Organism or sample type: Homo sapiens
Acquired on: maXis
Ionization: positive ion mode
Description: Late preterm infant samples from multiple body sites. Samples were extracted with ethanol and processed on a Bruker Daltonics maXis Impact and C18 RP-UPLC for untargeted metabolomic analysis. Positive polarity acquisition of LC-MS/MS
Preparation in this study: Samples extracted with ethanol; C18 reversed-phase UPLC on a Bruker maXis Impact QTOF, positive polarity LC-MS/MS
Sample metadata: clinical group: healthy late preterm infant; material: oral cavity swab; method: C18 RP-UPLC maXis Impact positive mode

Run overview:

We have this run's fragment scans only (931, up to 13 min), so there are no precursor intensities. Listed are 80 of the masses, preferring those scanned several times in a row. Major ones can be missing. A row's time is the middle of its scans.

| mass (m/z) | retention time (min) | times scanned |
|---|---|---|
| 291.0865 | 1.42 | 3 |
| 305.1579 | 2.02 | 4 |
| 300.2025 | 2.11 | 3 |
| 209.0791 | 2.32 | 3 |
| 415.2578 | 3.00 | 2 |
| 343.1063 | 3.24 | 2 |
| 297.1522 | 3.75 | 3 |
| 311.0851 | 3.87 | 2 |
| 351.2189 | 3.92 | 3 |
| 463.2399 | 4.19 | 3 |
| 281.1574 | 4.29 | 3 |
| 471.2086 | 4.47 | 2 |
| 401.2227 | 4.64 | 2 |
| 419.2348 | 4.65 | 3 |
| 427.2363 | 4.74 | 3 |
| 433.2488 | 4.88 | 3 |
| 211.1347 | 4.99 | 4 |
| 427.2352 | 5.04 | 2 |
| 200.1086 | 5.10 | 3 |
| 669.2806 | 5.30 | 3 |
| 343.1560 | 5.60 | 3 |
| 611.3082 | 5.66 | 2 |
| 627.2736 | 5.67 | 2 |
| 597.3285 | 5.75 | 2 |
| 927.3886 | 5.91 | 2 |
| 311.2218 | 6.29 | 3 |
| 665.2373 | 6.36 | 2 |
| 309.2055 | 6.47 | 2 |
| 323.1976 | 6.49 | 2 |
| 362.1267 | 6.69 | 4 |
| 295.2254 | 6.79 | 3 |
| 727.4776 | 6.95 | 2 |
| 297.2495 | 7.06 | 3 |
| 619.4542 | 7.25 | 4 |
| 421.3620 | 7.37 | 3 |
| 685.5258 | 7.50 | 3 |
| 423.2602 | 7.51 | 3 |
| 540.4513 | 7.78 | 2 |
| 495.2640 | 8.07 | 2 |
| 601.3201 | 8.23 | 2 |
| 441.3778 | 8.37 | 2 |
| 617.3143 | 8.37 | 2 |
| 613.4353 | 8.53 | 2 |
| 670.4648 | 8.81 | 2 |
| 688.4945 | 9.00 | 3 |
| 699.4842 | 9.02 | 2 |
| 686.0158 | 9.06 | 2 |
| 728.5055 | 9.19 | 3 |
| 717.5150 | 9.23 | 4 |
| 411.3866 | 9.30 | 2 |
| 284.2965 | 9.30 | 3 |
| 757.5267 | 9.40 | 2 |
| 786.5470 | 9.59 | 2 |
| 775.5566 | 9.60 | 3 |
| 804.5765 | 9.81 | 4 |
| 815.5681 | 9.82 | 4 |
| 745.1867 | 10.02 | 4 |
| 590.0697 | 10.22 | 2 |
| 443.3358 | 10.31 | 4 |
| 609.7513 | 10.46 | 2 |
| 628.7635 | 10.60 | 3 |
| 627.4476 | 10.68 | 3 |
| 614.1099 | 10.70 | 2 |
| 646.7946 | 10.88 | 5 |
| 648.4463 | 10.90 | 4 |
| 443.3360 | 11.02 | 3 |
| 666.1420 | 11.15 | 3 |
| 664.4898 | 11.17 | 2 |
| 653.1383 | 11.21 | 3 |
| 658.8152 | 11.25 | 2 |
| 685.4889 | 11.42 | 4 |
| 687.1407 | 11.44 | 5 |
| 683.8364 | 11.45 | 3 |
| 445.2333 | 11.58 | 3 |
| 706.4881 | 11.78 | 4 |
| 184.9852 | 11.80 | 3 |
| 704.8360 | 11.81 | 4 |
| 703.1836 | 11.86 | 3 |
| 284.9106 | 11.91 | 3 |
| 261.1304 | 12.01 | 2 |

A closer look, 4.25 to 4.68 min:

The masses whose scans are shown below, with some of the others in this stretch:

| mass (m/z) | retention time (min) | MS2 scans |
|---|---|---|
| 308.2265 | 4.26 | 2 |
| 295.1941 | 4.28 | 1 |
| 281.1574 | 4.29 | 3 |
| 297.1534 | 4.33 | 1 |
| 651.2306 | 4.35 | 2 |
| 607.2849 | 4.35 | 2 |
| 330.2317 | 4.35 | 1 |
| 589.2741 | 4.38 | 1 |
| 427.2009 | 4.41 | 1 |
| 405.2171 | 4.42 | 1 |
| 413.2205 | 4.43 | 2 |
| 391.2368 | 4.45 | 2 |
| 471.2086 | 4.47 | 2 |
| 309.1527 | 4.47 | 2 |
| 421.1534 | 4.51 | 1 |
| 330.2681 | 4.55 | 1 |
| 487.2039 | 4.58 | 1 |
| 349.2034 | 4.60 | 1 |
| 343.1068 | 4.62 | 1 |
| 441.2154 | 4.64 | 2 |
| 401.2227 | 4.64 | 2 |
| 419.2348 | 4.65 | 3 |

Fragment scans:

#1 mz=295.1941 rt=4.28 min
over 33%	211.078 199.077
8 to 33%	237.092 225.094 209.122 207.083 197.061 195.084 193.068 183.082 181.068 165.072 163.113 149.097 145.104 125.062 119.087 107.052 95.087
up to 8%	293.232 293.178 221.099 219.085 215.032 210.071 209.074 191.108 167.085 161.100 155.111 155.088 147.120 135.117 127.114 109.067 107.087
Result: Tentative composition C17H27O4+. This scan alone may not settle the call. Much of the strong signal is not assigned to this ion.

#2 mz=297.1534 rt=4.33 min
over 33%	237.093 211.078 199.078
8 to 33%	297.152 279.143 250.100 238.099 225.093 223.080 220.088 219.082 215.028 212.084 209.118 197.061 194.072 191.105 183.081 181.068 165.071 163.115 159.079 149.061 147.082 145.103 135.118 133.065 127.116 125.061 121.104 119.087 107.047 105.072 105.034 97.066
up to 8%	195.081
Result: Likely metal adduct ion. This scan alone may not settle the call. Confidence 0.60.

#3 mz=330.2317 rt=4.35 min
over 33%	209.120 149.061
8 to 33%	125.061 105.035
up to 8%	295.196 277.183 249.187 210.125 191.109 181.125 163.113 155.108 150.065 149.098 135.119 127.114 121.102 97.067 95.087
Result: Tentative composition C17H32NO5+. This scan alone may not settle the call. Confidence 0.69.
Peak formulas, by exact mass: 105.035 C7H5O+; 125.061 C7H9O2+; 149.061 C9H9O2+; 163.113 C11H15O+

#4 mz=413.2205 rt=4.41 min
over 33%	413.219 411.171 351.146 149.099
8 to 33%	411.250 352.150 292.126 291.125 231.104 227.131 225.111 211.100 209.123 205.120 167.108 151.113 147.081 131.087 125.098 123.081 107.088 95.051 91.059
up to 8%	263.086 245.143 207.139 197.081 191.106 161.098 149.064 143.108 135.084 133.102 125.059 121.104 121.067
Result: Tentative composition C21H33O8+. This scan alone may not settle the call.

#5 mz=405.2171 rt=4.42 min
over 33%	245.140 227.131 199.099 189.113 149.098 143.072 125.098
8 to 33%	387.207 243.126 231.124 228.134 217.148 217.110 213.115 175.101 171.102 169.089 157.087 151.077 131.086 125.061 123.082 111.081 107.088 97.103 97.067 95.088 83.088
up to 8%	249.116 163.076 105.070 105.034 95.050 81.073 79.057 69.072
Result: Tentative composition C19H33O9+.
Peak formulas, by exact mass: 95.050 C6H7O+; 97.103 C7H13+; 105.034 C7H5O+; 105.070 C8H9+; 111.081 C7H11O+; 123.082 C8H11O+; 125.061 C7H9O2+; 125.098 C8H13O+; 131.086 C10H11+; 143.072 C7H11O3+; 149.098 C10H13O+; 151.077 C9H11O2+; 157.087 C8H13O3+; 163.076 C10H11O2+; 171.102 C9H15O3+; 189.113 C9H17O4+; 213.115 C11H17O4+; 217.110 C10H17O5+; 227.131 C12H19O4+; 231.124 C11H19O5+; 243.126 C12H19O5+; 245.140 C12H21O5+; 387.207 C19H31O8+ (H2O lost)

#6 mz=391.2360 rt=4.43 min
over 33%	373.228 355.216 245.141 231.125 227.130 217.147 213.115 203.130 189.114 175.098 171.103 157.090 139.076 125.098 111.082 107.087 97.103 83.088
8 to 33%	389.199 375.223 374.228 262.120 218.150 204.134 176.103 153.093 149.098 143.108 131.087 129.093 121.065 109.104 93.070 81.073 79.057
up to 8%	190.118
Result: Tentative composition C19H35O8+.
Peak formulas, by exact mass: 83.088 C6H11+; 93.070 C7H9+; 97.103 C7H13+; 107.087 C8H11+; 111.082 C7H11O+; 121.065 C8H9O+; 125.098 C8H13O+; 129.093 C7H13O2+; 131.087 C10H11+; 139.076 C8H11O2+; 143.108 C8H15O2+; 149.098 C10H13O+; 153.093 C9H13O2+; 171.103 C9H15O3+; 175.098 C8H15O4+; 189.114 C9H17O4+; 203.130 C10H19O4+; 213.115 C11H17O4+; 227.130 C12H19O4+; 231.125 C11H19O5+; 245.141 C12H21O5+; 355.216 C19H31O6+ (2 H2O lost); 373.228 C19H33O7+ (H2O lost)

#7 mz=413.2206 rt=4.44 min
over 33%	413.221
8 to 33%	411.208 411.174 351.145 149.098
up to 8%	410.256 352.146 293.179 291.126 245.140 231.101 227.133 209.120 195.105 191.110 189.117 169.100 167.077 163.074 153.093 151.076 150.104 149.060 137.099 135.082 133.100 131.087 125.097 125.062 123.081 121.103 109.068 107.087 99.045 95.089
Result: Tentative composition C21H33O8+. This scan alone may not settle the call. Confidence 0.74.
Peak formulas, by exact mass: 99.045 C5H7O2+; 107.087 C8H11+; 121.103 C9H13+; 123.081 C8H11O+; 125.097 C8H13O+; 131.087 C10H11+; 133.100 C10H13+; 135.082 C9H11O+; 149.060 C9H9O2+; 149.098 C10H13O+; 151.076 C9H11O2+; 153.093 C9H13O2+; 209.120 C12H17O3+; 245.140 C12H21O5+; 351.145 C18H23O7+; 413.221 C21H33O8+ (precursor)

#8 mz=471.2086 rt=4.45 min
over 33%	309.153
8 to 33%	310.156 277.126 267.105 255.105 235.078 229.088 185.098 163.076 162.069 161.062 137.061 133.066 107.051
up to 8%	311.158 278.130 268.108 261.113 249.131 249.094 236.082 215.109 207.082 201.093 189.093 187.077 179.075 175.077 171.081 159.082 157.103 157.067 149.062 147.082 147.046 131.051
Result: Tentative composition C26H31O8+. Confidence 0.75.
Peak formulas, by exact mass: 107.051 C7H7O+; 133.066 C9H9O+; 137.061 C8H9O2+; 147.046 C9H7O2+; 147.082 C10H11O+; 149.062 C9H9O2+; 157.067 C11H9O+; 161.062 C10H9O2+; 163.076 C10H11O2+; 175.077 C11H11O2+; 185.098 C13H13O+; 229.088 C14H13O3+; 235.078 C16H11O2+; 249.131 C18H17O+; 255.105 C16H15O3+

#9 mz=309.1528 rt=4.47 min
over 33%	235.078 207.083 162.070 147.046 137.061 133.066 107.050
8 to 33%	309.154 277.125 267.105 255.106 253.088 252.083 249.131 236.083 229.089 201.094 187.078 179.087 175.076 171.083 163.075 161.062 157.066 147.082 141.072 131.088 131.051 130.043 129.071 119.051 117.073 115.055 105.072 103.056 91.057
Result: Tentative composition C20H21O3+. Confidence 0.81.
Peak formulas, by exact mass: 103.056 C8H7+; 105.072 C8H9+; 107.050 C7H7O+; 115.055 C9H7+; 119.051 C8H7O+; 129.071 C10H9+; 131.051 C9H7O+; 133.066 C9H9O+; 137.061 C8H9O2+; 141.072 C11H9+; 147.046 C9H7O2+; 147.082 C10H11O+; 157.066 C11H9O+; 161.062 C10H9O2+; 175.076 C11H11O2+; 179.087 C14H11+; 187.078 C12H11O2+; 201.094 C13H13O2+; 207.083 C15H11O+; 229.089 C14H13O3+ (C6H8 lost); 235.078 C16H11O2+ (C4H10O lost); 249.131 C18H17O+ (C2H4O2 lost); 253.088 C16H13O3+ (C4H8 lost); 267.105 C17H15O3+ (C3H6 lost); 277.125 C19H17O2+ (CH4O lost)

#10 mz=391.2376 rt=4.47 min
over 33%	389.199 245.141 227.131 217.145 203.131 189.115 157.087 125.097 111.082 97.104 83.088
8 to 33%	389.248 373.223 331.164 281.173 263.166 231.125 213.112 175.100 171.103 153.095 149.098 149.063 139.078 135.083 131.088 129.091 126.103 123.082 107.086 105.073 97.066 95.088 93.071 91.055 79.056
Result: Tentative composition C19H35O8+.
Peak formulas, by exact mass: 79.056 C6H7+; 83.088 C6H11+; 91.055 C7H7+; 93.071 C7H9+; 97.066 C6H9O+; 107.086 C8H11+; 111.082 C7H11O+; 123.082 C8H11O+; 125.097 C8H13O+; 129.091 C7H13O2+; 135.083 C9H11O+; 149.098 C10H13O+; 157.087 C8H13O3+; 171.103 C9H15O3+; 189.115 C9H17O4+; 203.131 C10H19O4+; 213.112 C11H17O4+; 217.145 C11H21O4+; 231.125 C11H19O5+; 245.141 C12H21O5+; 263.166 C16H23O3+; 281.173 C16H25O4+; 373.223 C19H33O7+ (H2O lost)

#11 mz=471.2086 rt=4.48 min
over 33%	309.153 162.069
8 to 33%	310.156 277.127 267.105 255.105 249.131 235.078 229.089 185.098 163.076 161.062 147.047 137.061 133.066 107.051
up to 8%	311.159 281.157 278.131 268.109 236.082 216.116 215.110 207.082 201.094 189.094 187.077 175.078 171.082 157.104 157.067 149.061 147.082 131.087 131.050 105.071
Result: Tentative composition C26H31O8+. Confidence 0.75.
Peak formulas, by exact mass: 105.071 C8H9+; 107.051 C7H7O+; 131.050 C9H7O+; 133.066 C9H9O+; 137.061 C8H9O2+; 147.082 C10H11O+; 149.061 C9H9O2+; 157.067 C11H9O+; 161.062 C10H9O2+; 163.076 C10H11O2+; 171.082 C12H11O+; 185.098 C13H13O+; 187.077 C12H11O2+; 229.089 C14H13O3+; 235.078 C16H11O2+; 249.131 C18H17O+; 277.127 C12H21O7+

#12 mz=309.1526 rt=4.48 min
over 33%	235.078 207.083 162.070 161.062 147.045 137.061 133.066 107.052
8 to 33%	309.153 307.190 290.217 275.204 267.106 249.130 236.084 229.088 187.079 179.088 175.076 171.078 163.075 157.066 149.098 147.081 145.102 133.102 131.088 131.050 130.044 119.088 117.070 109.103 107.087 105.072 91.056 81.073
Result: Tentative composition C20H21O3+. Confidence 0.81.
Peak formulas, by exact mass: 91.056 C7H7+; 105.072 C8H9+; 107.087 C8H11+; 109.103 C8H13+; 117.070 C9H9+; 119.088 C9H11+; 131.050 C9H7O+; 131.088 C10H11+; 133.066 C9H9O+; 133.102 C10H13+; 137.061 C8H9O2+; 145.102 C11H13+; 147.045 C9H7O2+; 147.081 C10H11O+; 149.098 C10H13O+; 157.066 C11H9O+; 161.062 C10H9O2+; 175.076 C11H11O2+; 179.088 C14H11+; 207.083 C15H11O+; 229.088 C14H13O3+ (C6H8 lost); 235.078 C16H11O2+ (C4H10O lost); 249.130 C18H17O+ (C2H4O2 lost); 309.153 C20H21O3+ (precursor)

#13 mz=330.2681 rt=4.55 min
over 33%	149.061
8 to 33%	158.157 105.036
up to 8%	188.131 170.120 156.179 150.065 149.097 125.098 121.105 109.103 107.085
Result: Tentative composition C18H36NO4+. This scan alone may not settle the call. Confidence 0.86.
Peak formulas, by exact mass: 149.061 C9H9O2+

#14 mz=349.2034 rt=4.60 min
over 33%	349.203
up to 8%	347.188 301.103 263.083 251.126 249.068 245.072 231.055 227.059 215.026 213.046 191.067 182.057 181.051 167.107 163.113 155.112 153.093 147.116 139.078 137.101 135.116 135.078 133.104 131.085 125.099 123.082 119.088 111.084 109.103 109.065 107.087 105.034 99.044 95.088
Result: Tentative composition C20H29O5+. This scan alone may not settle the call.

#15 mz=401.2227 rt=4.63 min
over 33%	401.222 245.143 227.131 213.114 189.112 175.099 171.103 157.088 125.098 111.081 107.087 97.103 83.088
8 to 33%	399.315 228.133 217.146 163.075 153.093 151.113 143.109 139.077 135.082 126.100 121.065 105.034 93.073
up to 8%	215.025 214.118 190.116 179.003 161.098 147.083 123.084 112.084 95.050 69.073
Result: Tentative composition C20H33O8+. Confidence 0.78.
Peak formulas, by exact mass: 95.050 C6H7O+; 97.103 C7H13+; 105.034 C7H5O+; 107.087 C8H11+; 111.081 C7H11O+; 121.065 C8H9O+; 125.098 C8H13O+; 135.082 C9H11O+; 139.077 C8H11O2+; 151.113 C10H15O+; 153.093 C9H13O2+; 157.088 C8H13O3+; 161.098 C11H13O+; 163.075 C10H11O2+; 171.103 C9H15O3+; 175.099 C8H15O4+; 189.112 C9H17O4+; 213.114 C11H17O4+; 217.146 C11H21O4+; 227.131 C12H19O4+; 401.222 C20H33O8+ (precursor)

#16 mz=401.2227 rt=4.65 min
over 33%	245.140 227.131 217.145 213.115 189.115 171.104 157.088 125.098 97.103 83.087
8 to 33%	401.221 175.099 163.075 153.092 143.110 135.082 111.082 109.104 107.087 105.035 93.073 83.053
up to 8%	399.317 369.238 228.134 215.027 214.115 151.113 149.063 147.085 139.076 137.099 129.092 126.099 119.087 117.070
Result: Tentative composition C20H33O8+. Confidence 0.78.
Peak formulas, by exact mass: 83.087 C6H11+; 97.103 C7H13+; 105.035 C7H5O+; 107.087 C8H11+; 111.082 C7H11O+; 117.070 C9H9+; 119.087 C9H11+; 125.098 C8H13O+; 129.092 C7H13O2+; 135.082 C9H11O+; 139.076 C8H11O2+; 151.113 C10H15O+; 153.092 C9H13O2+; 157.088 C8H13O3+; 163.075 C10H11O2+; 171.104 C9H15O3+; 189.115 C9H17O4+; 213.115 C11H17O4+; 217.145 C11H21O4+; 227.131 C12H19O4+; 245.140 C12H21O5+; 401.221 C20H33O8+ (precursor)

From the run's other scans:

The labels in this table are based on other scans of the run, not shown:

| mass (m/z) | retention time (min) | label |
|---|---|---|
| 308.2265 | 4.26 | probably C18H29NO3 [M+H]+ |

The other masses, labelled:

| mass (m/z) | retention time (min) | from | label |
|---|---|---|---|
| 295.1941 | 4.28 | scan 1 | tentatively C17H27O4+ (the spectrum may be mixed) |
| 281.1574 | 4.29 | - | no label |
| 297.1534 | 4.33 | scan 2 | probably a metal adduct ion |
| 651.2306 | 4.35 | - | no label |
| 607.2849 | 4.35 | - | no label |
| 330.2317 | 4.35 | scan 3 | tentatively C17H32NO5+ |
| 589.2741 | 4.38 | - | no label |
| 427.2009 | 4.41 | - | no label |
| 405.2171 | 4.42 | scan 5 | tentatively C19H33O9+ |
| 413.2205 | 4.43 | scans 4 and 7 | tentatively C21H33O8+ |
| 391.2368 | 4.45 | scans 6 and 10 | tentatively C19H35O8+ |
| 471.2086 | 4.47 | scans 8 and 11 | tentatively C26H31O8+ |
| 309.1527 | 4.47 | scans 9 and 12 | tentatively C20H21O3+ |
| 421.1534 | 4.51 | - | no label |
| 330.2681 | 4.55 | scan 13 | tentatively C18H36NO4+ |
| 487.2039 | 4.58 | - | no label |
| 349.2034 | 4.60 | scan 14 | tentatively C20H29O5+ |
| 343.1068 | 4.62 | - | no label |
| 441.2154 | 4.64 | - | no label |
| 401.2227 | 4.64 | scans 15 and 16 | tentatively C20H33O8+ |
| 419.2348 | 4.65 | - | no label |